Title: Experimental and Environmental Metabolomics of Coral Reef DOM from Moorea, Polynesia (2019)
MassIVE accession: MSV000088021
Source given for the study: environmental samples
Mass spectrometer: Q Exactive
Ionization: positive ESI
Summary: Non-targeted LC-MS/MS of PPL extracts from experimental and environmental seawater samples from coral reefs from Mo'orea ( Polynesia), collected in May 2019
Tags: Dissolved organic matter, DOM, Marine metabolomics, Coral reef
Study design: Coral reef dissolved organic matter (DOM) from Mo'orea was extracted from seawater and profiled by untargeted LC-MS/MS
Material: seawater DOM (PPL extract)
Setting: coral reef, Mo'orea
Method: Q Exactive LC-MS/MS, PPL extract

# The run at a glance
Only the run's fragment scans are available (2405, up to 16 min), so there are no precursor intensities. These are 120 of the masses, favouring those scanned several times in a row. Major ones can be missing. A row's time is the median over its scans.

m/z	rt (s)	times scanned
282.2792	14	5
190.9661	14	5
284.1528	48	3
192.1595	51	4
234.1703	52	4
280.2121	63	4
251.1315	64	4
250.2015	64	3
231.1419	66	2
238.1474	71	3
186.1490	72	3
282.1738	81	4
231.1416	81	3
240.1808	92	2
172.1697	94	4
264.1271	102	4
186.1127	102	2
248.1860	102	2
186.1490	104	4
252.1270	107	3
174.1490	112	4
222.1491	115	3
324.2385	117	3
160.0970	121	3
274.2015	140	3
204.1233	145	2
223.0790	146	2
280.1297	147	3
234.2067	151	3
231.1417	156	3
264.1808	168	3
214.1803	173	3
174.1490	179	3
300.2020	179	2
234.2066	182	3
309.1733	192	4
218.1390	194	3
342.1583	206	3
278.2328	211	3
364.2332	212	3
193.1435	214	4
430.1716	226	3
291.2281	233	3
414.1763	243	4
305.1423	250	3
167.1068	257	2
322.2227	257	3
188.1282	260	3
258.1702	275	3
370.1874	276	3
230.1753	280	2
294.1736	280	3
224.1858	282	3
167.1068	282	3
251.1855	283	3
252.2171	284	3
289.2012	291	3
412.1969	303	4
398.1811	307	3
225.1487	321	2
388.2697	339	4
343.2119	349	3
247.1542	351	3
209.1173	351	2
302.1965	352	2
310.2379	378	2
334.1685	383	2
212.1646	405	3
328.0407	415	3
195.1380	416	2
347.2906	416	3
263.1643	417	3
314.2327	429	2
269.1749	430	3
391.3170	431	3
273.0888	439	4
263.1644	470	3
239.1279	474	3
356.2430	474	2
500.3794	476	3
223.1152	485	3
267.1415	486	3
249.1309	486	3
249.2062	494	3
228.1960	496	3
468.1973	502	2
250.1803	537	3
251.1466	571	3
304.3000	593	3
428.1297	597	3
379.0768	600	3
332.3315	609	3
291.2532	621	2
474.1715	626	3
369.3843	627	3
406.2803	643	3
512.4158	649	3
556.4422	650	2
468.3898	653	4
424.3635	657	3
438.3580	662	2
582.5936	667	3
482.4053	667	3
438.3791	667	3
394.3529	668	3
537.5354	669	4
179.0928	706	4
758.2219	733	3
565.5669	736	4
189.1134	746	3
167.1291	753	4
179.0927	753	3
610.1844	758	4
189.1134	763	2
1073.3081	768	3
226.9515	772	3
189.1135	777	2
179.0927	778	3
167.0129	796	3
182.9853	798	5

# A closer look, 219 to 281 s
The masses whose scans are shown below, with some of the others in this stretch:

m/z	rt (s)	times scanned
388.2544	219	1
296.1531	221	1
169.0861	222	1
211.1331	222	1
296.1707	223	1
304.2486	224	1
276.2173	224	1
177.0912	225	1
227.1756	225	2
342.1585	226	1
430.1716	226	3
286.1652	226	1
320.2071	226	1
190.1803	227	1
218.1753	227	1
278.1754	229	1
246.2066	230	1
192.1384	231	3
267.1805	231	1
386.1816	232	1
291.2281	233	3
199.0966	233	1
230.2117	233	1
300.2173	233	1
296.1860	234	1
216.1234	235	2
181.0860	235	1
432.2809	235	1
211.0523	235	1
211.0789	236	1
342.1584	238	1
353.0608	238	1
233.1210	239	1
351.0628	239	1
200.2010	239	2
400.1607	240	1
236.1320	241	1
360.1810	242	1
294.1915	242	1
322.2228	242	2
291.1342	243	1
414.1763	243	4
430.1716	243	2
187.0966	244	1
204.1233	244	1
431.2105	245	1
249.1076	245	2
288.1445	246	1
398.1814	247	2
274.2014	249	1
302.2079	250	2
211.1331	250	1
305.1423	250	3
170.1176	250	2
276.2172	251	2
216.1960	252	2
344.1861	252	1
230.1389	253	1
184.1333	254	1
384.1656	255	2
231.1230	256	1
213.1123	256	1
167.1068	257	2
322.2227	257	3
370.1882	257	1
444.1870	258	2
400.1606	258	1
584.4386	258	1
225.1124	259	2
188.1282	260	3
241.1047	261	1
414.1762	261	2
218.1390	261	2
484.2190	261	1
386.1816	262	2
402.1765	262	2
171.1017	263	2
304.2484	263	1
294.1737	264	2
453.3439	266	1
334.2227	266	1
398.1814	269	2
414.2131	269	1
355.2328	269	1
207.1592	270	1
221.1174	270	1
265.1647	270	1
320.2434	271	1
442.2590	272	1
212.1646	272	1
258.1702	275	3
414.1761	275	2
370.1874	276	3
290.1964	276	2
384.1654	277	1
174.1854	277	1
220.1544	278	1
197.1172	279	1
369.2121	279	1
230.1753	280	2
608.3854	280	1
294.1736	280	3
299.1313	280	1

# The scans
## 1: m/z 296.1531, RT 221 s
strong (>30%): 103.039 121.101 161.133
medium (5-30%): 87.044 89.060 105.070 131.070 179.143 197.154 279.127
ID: Best ion formula, uncertain: C12H26NO5S+.
Assigned peaks:
87.044 = C4H7O2+
89.060 = C4H9O2+
103.039 = C4H7O3+
105.070 = C8H9+
121.101 = C9H13+
131.070 = C6H11O3+
161.133 = C12H17+
197.154 = C12H21O2+
279.127 = C12H23O5S+ (NH3 lost)

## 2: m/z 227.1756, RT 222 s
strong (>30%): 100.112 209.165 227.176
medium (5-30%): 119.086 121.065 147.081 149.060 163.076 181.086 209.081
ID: Composition C12H23N2O2+; not identified further.
Assigned peaks:
100.112 = C6H14N+
119.086 = C9H11+
121.065 = C8H9O+
209.165 = C12H21N2O+ (H2O lost)
227.176 = C12H23N2O2+ precursor

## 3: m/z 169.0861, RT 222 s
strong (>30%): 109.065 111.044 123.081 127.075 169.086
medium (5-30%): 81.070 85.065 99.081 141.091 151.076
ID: Composition C9H13O3+; not identified further.
Structure candidates for C9H12O3 [M+H]+, most likely first:
0.18 3-methyl-2-(3-oxobutyl)-2H-furan-5-one, CC(=O)CCC1OC(=O)C=C1C
0.04 Epoxyoxophorone, CC1(C)CC(=O)C2OC2(C)C1=O
0.03 2-(3-oxobutyl)cyclopentane-1,3-dione, CC(=O)CCC1C(=O)CCC1=O
0.03 CC(=O)CCC1=C(C)COC1=O (in silico)
0.72 other
Assigned peaks:
81.070 = C6H9+ (C3H4O3 lost)
85.065 = C5H9O+ (C4H4O2 lost)
99.081 = C6H11O+ (C3H2O2 lost)
109.065 = C7H9O+ (C2H4O2 lost)
111.044 = C6H7O2+ (C3H6O lost)
123.081 = C8H11O+ (CH2O2 lost)
127.075 = C7H11O2+ (C2H2O lost)
141.091 = C8H13O2+ (CO lost)
151.076 = C9H11O2+ (H2O lost)
169.086 = C9H13O3+ precursor

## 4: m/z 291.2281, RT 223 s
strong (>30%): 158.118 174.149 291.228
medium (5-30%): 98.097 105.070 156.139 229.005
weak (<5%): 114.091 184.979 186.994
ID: C14H31N2O4+; most likely C14H30N2O4 as [M+H]+. No structure assigned. Class: Carboxylic acids and derivatives.
Assigned peaks:
98.097 = C6H12N+
105.070 = C8H9+
114.091 = C6H12NO+
156.139 = C9H18NO+
158.118 = C8H16NO2+
174.149 = C9H20NO2+
291.228 = C14H31N2O4+ precursor

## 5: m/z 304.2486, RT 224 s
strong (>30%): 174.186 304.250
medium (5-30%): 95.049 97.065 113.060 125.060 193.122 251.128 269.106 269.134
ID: By mass alone: 174.186 C10H24NO+, 97.065 C6H9O+, 95.049 C6H7O+. Candidate ion formulas, none certain: C16H34NO4+, score 0.50.

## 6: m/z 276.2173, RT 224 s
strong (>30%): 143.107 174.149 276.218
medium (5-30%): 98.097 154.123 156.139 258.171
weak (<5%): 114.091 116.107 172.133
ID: Best ion formula, uncertain: C14H30NO4+.
Assigned peaks:
98.097 = C6H12N+
114.091 = C6H12NO+
143.107 = C8H15O2+
156.139 = C9H18NO+
174.149 = C9H20NO2+
276.218 = C14H30NO4+ precursor

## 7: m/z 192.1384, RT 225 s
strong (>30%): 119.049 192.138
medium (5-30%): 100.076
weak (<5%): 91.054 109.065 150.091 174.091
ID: Composition C12H18NO+; not identified further. Class: Benzene and substituted derivatives.
Assigned peaks:
100.076 = C5H10NO+ (C7H8 lost)
119.049 = C8H7O+ (C4H11N lost)
192.138 = C12H18NO+ precursor

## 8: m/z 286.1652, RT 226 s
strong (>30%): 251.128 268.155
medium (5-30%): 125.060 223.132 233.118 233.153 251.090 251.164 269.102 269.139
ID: Composition C14H24NO5+; not identified further.
Assigned peaks:
125.060 = C7H9O2+
223.132 = C13H19O3+ (CH5NO2 lost)
233.118 = C14H17O3+ (2 H2O + NH3 lost)
251.128 = C14H19O4+ (H2O + NH3 lost)
268.155 = C14H22NO4+ (H2O lost)
269.139 = C14H21O5+ (NH3 lost)

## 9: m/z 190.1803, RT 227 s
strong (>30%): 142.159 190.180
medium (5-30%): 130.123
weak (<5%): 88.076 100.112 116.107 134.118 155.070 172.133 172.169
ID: C10H24NO2+; most likely C10H23NO2 as [M+H]+. No structure assigned. Class: Organonitrogen compounds.
Structure candidates for C10H23NO2 [M+H]+, most likely first:
0.08 N-butyl-N-(2-hydroxyethyl)butan-1-amine oxide, CCCC[N+]([O-])(CCO)CCCC (in silico)
0.04 2-(dibutylamino)ethane-1,1-diol, CCCCN(CCCC)CC(O)O
0.88 other
Assigned peaks:
88.076 = C4H10NO+
100.112 = C6H14N+ (C4H10O2 lost)
130.123 = C7H16NO+ (C3H8O lost)
134.118 = C6H16NO2+ (C4H8 lost)
142.159 = C9H20N+ (CH4O2 lost)
172.169 = C10H22NO+ (H2O lost)
190.180 = C10H24NO2+ precursor

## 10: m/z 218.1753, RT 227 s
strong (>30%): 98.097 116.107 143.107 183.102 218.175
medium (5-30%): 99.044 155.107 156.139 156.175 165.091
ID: Best ion formula, uncertain: C11H24NO3+. The call may need more than this one scan.
Assigned peaks:
98.097 = C6H12N+
99.044 = C5H7O2+
116.107 = C6H14NO+
143.107 = C8H15O2+ (C3H9NO lost)
155.107 = C9H15O2+
156.139 = C9H18NO+ (C2H6O2 lost)
156.175 = C10H22N+ (CH2O3 lost)
218.175 = C11H24NO3+ precursor

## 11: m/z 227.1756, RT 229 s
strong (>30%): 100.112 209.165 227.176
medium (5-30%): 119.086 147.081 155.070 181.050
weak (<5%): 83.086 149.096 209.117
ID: Composition C12H23N2O2+; not identified further. This scan alone may not settle the call.
Assigned peaks:
83.086 = C6H11+
100.112 = C6H14N+
119.086 = C9H11+
149.096 = C10H13O+
209.165 = C12H21N2O+ (H2O lost)
227.176 = C12H23N2O2+ precursor

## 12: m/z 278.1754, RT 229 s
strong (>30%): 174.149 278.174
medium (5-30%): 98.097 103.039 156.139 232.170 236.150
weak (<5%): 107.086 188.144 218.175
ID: C16H24NO3+; most likely C16H23NO3 as [M+H]+. No structure assigned.
Assigned peaks:
98.097 = C6H12N+
103.039 = C4H7O3+
107.086 = C8H11+
156.139 = C9H18NO+
174.149 = C9H20NO2+
188.144 = C13H18N+ (C3H6O3 lost)
232.170 = C15H22NO+ (CH2O2 lost)
278.174 = C16H24NO3+ precursor

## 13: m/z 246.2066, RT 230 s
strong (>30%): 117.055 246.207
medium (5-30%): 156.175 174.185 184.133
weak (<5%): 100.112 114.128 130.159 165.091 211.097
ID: Best ion formula, uncertain: C13H28NO3+.
Assigned peaks:
100.112 = C6H14N+
114.128 = C7H16N+
117.055 = C5H9O3+
130.159 = C8H20N+
156.175 = C10H22N+ (C3H6O3 lost)
174.185 = C10H24NO+ (C3H4O2 lost)
184.133 = C10H18NO2+
246.207 = C13H28NO3+ precursor

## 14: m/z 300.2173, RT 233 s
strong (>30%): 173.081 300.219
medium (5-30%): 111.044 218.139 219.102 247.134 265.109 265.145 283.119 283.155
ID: Best ion formula, uncertain: C16H30NO4+.
Assigned peaks:
111.044 = C6H7O2+
173.081 = C8H13O4+
218.139 = C10H20NO4+ (C6H10 lost)
300.219 = C16H30NO4+ precursor

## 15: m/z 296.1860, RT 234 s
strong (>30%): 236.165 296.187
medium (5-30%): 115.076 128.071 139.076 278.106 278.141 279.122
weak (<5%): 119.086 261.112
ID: Composition C16H26NO4+; not identified further.
Assigned peaks:
115.076 = C6H11O2+
119.086 = C9H11+
128.071 = C6H10NO2+
139.076 = C8H11O2+
236.165 = C14H22NO2+ (C2H4O2 lost)
296.187 = C16H26NO4+ precursor

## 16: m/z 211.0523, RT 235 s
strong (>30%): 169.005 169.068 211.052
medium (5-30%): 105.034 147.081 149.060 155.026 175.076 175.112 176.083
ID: Precursor loses HCl to 175.076, C3H6 to 169.005.

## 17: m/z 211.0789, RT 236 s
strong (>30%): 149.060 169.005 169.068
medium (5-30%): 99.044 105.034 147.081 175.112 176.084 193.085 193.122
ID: C11H15O2S+; most likely C11H14O2S as [M+H]+. No structure assigned.
Assigned peaks:
99.044 = C5H7O2+
105.034 = C7H5O+
147.081 = C10H11O+ (CH4OS lost)
149.060 = C9H9O2+ (C2H6S lost)
169.068 = C9H13OS+ (C2H2O lost)
176.084 = C11H12O2+•

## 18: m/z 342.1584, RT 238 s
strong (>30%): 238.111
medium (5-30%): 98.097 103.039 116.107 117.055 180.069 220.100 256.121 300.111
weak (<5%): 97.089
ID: Precursor loses C3H6 to 300.111. By mass alone: 117.055 C5H9O3+, 116.107 C6H14NO+, 103.039 C4H7O3+, 98.097 C6H12N+. Candidate ion formulas, none certain: C13H28NO7S+, score 0.39.

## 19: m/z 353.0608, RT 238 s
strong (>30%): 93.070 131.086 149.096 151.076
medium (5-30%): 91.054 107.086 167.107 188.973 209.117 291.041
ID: By mass alone: 151.076 C9H11O2+, 149.096 C10H13O+, 131.086 C10H11+, 107.086 C8H11+, 93.070 C7H9+, 91.054 C7H7+.

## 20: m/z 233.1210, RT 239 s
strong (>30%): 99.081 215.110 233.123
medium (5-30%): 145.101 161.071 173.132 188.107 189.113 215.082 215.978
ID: Precursor loses H2O to 215.110. By mass alone: 99.081 C6H11O+. Candidate ion formulas, none certain: C11H21O3S+, score 0.27.

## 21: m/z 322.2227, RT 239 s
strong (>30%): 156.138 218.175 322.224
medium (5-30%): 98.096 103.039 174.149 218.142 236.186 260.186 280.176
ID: Composition C15H32NO6+; not identified further.
Assigned peaks:
98.096 = C6H12N+
103.039 = C4H7O3+
156.138 = C9H18NO+
174.149 = C9H20NO2+
218.175 = C11H24NO3+
236.186 = C11H26NO4+ (C4H6O2 lost)
260.186 = C13H26NO4+ (C2H6O2 lost)
280.176 = C12H26NO6+ (C3H6 lost)
322.224 = C15H32NO6+ precursor

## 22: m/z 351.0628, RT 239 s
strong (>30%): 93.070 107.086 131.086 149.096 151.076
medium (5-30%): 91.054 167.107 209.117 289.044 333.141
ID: Candidate ion formulas, none certain: C16H16O7P+, score 0.73. If right, neutral C16H15O7P, [M+H]+. If C16H16O7P+: fragments: 151.076 C9H11O2+, 149.096 C10H13O+, 131.086 C10H11+, 107.086 C8H11+, 93.070 C7H9+, 91.054 C7H7+.

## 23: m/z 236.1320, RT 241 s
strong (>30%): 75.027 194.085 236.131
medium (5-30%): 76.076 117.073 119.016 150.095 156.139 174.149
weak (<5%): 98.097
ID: Precursor loses C3H6 to 194.085. Candidate ion formulas, none certain: C10H22NO3S+, score 0.79. If right, neutral C10H21NO3S, [M+H]+. If C10H22NO3S+: assigned product ions: 194.085 C7H16NO3S+, 174.149 C9H20NO2+, 156.139 C9H18NO+, 150.095 C6H16NOS+, 119.016 C4H7O2S+, 117.073 C6H13S+, 76.076 C3H10NO+, 75.027 C3H7S+.

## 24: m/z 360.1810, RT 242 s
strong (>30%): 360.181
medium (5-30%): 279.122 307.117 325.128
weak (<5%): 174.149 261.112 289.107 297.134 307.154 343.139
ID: By mass alone: 174.149 C9H20NO2+.

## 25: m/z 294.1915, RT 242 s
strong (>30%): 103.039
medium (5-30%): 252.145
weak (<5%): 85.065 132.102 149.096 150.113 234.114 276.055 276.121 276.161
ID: Best ion formula, uncertain: C13H28NO6+.
Assigned peaks:
103.039 = C4H7O3+
252.145 = C10H22NO6+ (C3H6 lost)

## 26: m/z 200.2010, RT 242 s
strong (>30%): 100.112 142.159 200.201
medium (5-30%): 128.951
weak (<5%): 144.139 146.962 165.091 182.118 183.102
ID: C12H26NO+; most likely C12H25NO as [M+H]+. No structure assigned.
Structure candidates for C12H25NO [M+H]+, most likely first:
0.11 4-(dibutylamino)butan-2-one, CCCCN(CCCC)CCC(C)=O
0.89 other
Assigned peaks:
100.112 = C6H14N+
142.159 = C9H20N+ (C3H6O lost)
144.139 = C8H18NO+ (C4H8 lost)
200.201 = C12H26NO+ precursor

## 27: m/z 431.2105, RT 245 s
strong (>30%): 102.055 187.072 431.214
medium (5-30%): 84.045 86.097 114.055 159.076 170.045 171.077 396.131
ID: By mass alone: 171.077 C7H11N2O3+, 159.076 C6H11N2O3+, 114.055 C5H8NO2+, 102.055 C4H8NO2+, 86.097 C5H12N+, 84.045 C4H6NO+. Possible markers: 86.097 (leucine or isoleucine immonium), 84.045 (glutamate or glutamine fragment).

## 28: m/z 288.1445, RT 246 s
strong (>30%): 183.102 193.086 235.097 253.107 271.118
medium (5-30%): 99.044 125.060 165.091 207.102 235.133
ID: C13H22NO6+; most likely C13H18O6 as [M+NH4]+. No structure assigned.
Assigned peaks:
99.044 = C5H7O2+
125.060 = C7H9O2+
165.091 = C10H13O2+
183.102 = C10H15O3+
193.086 = C11H13O3+
207.102 = C12H15O3+
235.097 = C13H15O4+ (2 H2O + NH3 lost)
253.107 = C13H17O5+ (H2O + NH3 lost)
271.118 = C13H19O6+ (NH3 lost)

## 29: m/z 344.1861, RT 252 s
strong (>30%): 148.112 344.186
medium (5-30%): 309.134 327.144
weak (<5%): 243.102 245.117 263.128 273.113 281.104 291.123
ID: Best ion formula, uncertain: C20H26NO4+.
Assigned peaks:
148.112 = C10H14N+
245.117 = C15H17O3+ (C5H9NO lost)
263.128 = C15H19O4+ (C5H7N lost)
344.186 = C20H26NO4+ precursor

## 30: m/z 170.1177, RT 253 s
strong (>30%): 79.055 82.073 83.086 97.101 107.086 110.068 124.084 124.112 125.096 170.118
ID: Composition C9H16NO2+; not identified further.
Assigned peaks:
79.055 = C6H7+ (C3H9NO2 lost)
83.086 = C6H11+ (C3H5NO2 lost)
97.101 = C7H13+ (C2H3NO2 lost)
107.086 = C8H11+ (CH5NO2 lost)
124.112 = C8H14N+ (CH2O2 lost)
125.096 = C8H13O+ (CH3NO lost)
170.118 = C9H16NO2+ precursor

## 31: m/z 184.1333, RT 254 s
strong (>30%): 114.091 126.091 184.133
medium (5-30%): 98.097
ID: Composition C10H18NO2+; not identified further.
Assigned peaks:
98.097 = C6H12N+ (C4H6O2 lost)
114.091 = C6H12NO+ (C4H6O lost)
126.091 = C7H12NO+ (C3H6O lost)
184.133 = C10H18NO2+ precursor

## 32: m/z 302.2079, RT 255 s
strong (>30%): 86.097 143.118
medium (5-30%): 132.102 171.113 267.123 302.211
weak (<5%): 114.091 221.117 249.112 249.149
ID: C14H28N3O4+; most likely C14H27N3O4 as [M+H]+. No structure assigned.
Structure candidates for C14H27N3O4 [M+H]+, most likely first:
0.17 Gly-Ile-Ile, CCC(C)C(NC(=O)C(NC(=O)CN)C(C)CC)C(=O)O
0.05 Gly-Leu-Ile, CCC(C)C(NC(=O)C(CC(C)C)NC(=O)CN)C(=O)O
0.04 Gly-Ile-Leu, CCC(C)C(NC(=O)CN)C(=O)NC(CC(C)C)C(=O)O
0.74 other
Assigned peaks:
86.097 = C5H12N+
132.102 = C6H14NO2+
143.118 = C7H15N2O+
171.113 = C8H15N2O2+
302.211 = C14H28N3O4+ precursor

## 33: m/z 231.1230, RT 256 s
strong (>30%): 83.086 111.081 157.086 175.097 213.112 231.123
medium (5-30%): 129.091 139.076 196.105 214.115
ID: Composition C11H19O5+; not identified further.
Structure candidates for C11H18O5 [M+H]+, most likely first:
0.24 8-(oxiran-2-ylmethoxy)-8-oxooctanoic acid, O=C(O)CCCCCCC(=O)OCC1CO1
0.03 O=C1CCCCCCC(=O)OC(CO)CO1 (in silico)
0.73 other
Assigned peaks:
83.086 = C6H11+
111.081 = C7H11O+
129.091 = C7H13O2+
139.076 = C8H11O2+ (C3H8O3 lost)
157.086 = C8H13O3+ (C3H6O2 lost)
175.097 = C8H15O4+ (C3H4O lost)
213.112 = C11H17O4+ (H2O lost)
231.123 = C11H19O5+ precursor

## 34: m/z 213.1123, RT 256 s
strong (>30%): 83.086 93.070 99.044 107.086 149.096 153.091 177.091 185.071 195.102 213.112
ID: C11H17O4+; most likely C11H16O4 as [M+H]+. No structure assigned.
Assigned peaks:
83.086 = C6H11+
93.070 = C7H9+
99.044 = C5H7O2+
107.086 = C8H11+
149.096 = C10H13O+ (CH2O2 + H2O lost)
153.091 = C9H13O2+ (C2H4O2 lost)
177.091 = C11H13O2+ (2 H2O lost)
195.102 = C11H15O3+ (H2O lost)
213.112 = C11H17O4+ precursor

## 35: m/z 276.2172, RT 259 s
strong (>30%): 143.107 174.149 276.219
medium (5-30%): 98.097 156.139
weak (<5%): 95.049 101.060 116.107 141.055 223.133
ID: Best ion formula, uncertain: C14H30NO4+.
Assigned peaks:
98.097 = C6H12N+
116.107 = C6H14NO+
143.107 = C8H15O2+
156.139 = C9H18NO+
174.149 = C9H20NO2+
276.219 = C14H30NO4+ precursor

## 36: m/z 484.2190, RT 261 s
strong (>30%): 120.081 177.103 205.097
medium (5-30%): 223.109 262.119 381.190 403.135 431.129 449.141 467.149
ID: C24H30N5O6+; most likely C24H29N5O6 as [M+H]+. No structure assigned. Class: Polypeptides.
Assigned peaks:
120.081 = C8H10N+
177.103 = C10H13N2O+
205.097 = C11H13N2O2+
223.109 = C11H15N2O3+
262.119 = C13H16N3O3+
381.190 = C18H27N3O6+•

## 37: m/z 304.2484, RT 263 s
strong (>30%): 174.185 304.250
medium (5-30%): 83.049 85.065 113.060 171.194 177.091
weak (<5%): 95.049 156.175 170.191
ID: Candidate ion formulas, none certain: C16H34NO4+, score 0.78. If C16H34NO4+: assigned product ions: 174.185 C10H24NO+, 170.191 C11H24N+, 156.175 C10H22N+, 113.060 C6H9O2+, 85.065 C5H9O+, 83.049 C5H7O+.

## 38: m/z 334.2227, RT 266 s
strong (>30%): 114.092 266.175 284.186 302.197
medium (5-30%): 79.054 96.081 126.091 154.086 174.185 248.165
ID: Composition C16H32NO6+; not identified further.
Assigned peaks:
79.054 = C6H7+
96.081 = C6H10N+
114.092 = C6H12NO+
126.091 = C7H12NO+
154.086 = C8H12NO2+
174.185 = C10H24NO+
248.165 = C15H22NO2+
266.175 = C15H24NO3+
284.186 = C15H26NO4+
302.197 = C15H28NO5+ (CH4O lost)

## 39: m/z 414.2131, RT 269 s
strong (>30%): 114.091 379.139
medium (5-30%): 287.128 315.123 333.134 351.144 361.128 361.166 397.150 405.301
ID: Best ion formula, uncertain: C20H32NO8+. This scan alone may not settle the call.
Assigned peaks:
287.128 = C17H19O4+
315.123 = C18H19O5+
333.134 = C18H21O6+
351.144 = C18H23O7+
361.166 = C20H25O6+ (2 H2O + NH3 lost)

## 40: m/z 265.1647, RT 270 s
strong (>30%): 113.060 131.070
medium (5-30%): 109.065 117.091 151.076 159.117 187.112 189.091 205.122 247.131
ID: C12H25O6+; most likely C12H24O6 as [M+H]+. No structure assigned.
Assigned peaks:
109.065 = C7H9O+
113.060 = C6H9O2+
117.091 = C6H13O2+
131.070 = C6H11O3+
151.076 = C9H11O2+

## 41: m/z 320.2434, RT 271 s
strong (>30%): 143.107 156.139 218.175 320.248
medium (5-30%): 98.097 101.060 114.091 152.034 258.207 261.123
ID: Candidate ion formulas, none certain: C16H34NO5+, score 0.65. If C16H34NO5+: fragment formulas: 258.207 C14H28NO3+, 218.175 C11H24NO3+, 156.139 C9H18NO+, 143.107 C8H15O2+, 101.060 C5H9O2+.

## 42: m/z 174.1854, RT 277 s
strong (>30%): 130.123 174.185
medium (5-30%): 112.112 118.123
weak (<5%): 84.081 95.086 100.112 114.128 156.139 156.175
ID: C10H24NO+; most likely C10H23NO as [M+H]+. No structure assigned. Class: Organonitrogen compounds.
Structure candidates for C10H23NO [M+H]+, most likely first:
0.44 2-(dibutylamino)ethanol, CCCCN(CCO)CCCC
0.56 other
Assigned peaks:
84.081 = C5H10N+
95.086 = C7H11+
100.112 = C6H14N+ (C4H10O lost)
112.112 = C7H14N+
114.128 = C7H16N+ (C3H8O lost)
118.123 = C6H16NO+ (C4H8 lost)
130.123 = C7H16NO+ (C3H8 lost)
156.175 = C10H22N+ (H2O lost)
174.185 = C10H24NO+ precursor

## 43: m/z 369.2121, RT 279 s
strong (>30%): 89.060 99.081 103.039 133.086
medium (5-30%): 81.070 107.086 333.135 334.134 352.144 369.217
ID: C16H33O9+; most likely C16H32O9 as [M+H]+. No structure assigned.
Assigned peaks:
81.070 = C6H9+
89.060 = C4H9O2+
99.081 = C6H11O+
103.039 = C4H7O3+
107.086 = C8H11+
133.086 = C6H13O3+

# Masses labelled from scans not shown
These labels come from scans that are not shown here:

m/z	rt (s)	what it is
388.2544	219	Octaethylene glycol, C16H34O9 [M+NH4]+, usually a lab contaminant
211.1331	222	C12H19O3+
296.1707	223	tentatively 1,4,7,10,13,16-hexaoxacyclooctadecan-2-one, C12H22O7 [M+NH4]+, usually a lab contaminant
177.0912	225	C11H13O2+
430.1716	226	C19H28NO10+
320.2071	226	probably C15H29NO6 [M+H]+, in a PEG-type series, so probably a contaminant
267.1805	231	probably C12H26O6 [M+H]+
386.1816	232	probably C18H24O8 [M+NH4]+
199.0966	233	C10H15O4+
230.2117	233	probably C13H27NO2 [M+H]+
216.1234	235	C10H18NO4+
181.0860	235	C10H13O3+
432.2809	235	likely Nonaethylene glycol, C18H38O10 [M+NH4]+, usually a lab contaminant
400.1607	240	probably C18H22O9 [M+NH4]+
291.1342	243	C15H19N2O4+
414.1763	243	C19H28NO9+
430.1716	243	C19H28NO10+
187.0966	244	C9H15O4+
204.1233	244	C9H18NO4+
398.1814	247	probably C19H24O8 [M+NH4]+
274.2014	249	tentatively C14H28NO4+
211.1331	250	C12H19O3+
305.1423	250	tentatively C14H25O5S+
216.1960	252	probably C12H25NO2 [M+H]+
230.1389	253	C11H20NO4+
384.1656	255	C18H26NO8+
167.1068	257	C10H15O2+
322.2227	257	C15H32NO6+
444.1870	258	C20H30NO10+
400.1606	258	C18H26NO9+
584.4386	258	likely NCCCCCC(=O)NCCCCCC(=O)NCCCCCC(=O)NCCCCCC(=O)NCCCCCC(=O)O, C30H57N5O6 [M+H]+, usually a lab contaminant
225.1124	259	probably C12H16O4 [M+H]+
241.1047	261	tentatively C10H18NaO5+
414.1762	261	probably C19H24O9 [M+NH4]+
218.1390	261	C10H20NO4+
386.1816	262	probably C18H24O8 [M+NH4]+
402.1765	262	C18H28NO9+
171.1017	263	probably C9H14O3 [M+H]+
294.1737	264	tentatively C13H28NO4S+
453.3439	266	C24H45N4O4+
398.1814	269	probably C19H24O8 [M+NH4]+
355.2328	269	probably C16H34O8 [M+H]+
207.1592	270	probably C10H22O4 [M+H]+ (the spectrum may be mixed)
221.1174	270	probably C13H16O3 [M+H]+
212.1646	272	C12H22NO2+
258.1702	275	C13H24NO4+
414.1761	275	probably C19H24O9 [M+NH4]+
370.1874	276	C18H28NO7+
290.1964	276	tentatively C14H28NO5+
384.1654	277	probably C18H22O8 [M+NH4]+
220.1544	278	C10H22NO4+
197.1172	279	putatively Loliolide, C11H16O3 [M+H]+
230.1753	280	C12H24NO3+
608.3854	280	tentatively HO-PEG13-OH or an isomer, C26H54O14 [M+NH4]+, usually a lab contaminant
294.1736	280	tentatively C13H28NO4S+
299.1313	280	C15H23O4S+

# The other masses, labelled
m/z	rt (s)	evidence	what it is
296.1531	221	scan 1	tentatively C12H26NO5S+
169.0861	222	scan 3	C9H13O3+
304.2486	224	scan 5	unknown
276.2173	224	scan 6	tentatively C14H30NO4+
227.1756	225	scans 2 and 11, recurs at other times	C12H23N2O2+ (perhaps background, or a peak's tail)
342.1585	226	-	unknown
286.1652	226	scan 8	C14H24NO5+
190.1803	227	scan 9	probably C10H23NO2 [M+H]+
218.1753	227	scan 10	tentatively C11H24NO3+
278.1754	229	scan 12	probably C16H23NO3 [M+H]+
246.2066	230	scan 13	tentatively C13H28NO3+
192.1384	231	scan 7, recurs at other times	C12H18NO+ (perhaps background, or a peak's tail)
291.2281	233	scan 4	probably C14H30N2O4 [M+H]+
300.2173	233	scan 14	tentatively C16H30NO4+
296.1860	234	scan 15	C16H26NO4+
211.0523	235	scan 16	unknown
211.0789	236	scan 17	probably C11H14O2S [M+H]+
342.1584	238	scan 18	unknown
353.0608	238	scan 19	unknown
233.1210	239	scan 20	unknown
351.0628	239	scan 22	unknown
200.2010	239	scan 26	probably C12H25NO [M+H]+
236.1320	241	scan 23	unknown
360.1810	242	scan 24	unknown
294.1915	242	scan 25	tentatively C13H28NO6+
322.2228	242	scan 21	C15H32NO6+
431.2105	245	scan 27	unknown
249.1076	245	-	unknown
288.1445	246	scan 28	probably C13H18O6 [M+NH4]+
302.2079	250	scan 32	probably C14H27N3O4 [M+H]+
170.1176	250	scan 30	C9H16NO2+
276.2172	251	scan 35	tentatively C14H30NO4+
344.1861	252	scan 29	tentatively C20H26NO4+
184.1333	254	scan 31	C10H18NO2+
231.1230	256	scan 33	C11H19O5+
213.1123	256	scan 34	probably C11H16O4 [M+H]+
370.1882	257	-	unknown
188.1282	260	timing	probably [M+NH4]+ of the molecule that gives 171.1017 (C9H14O3)
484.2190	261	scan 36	probably C24H29N5O6 [M+H]+
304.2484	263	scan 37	unknown
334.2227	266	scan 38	C16H32NO6+
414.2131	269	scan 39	tentatively C20H32NO8+
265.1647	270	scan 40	probably C12H24O6 [M+H]+
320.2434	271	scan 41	unknown
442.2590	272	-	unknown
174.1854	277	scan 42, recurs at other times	probably C10H23NO [M+H]+ (perhaps background, or a peak's tail)
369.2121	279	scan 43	probably C16H32O9 [M+H]+

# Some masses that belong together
- At 263 s, 2 masses probably come from one molecule, C9H14O3: 171.1017 [M+H]+ and 188.1282 [M+NH4]+.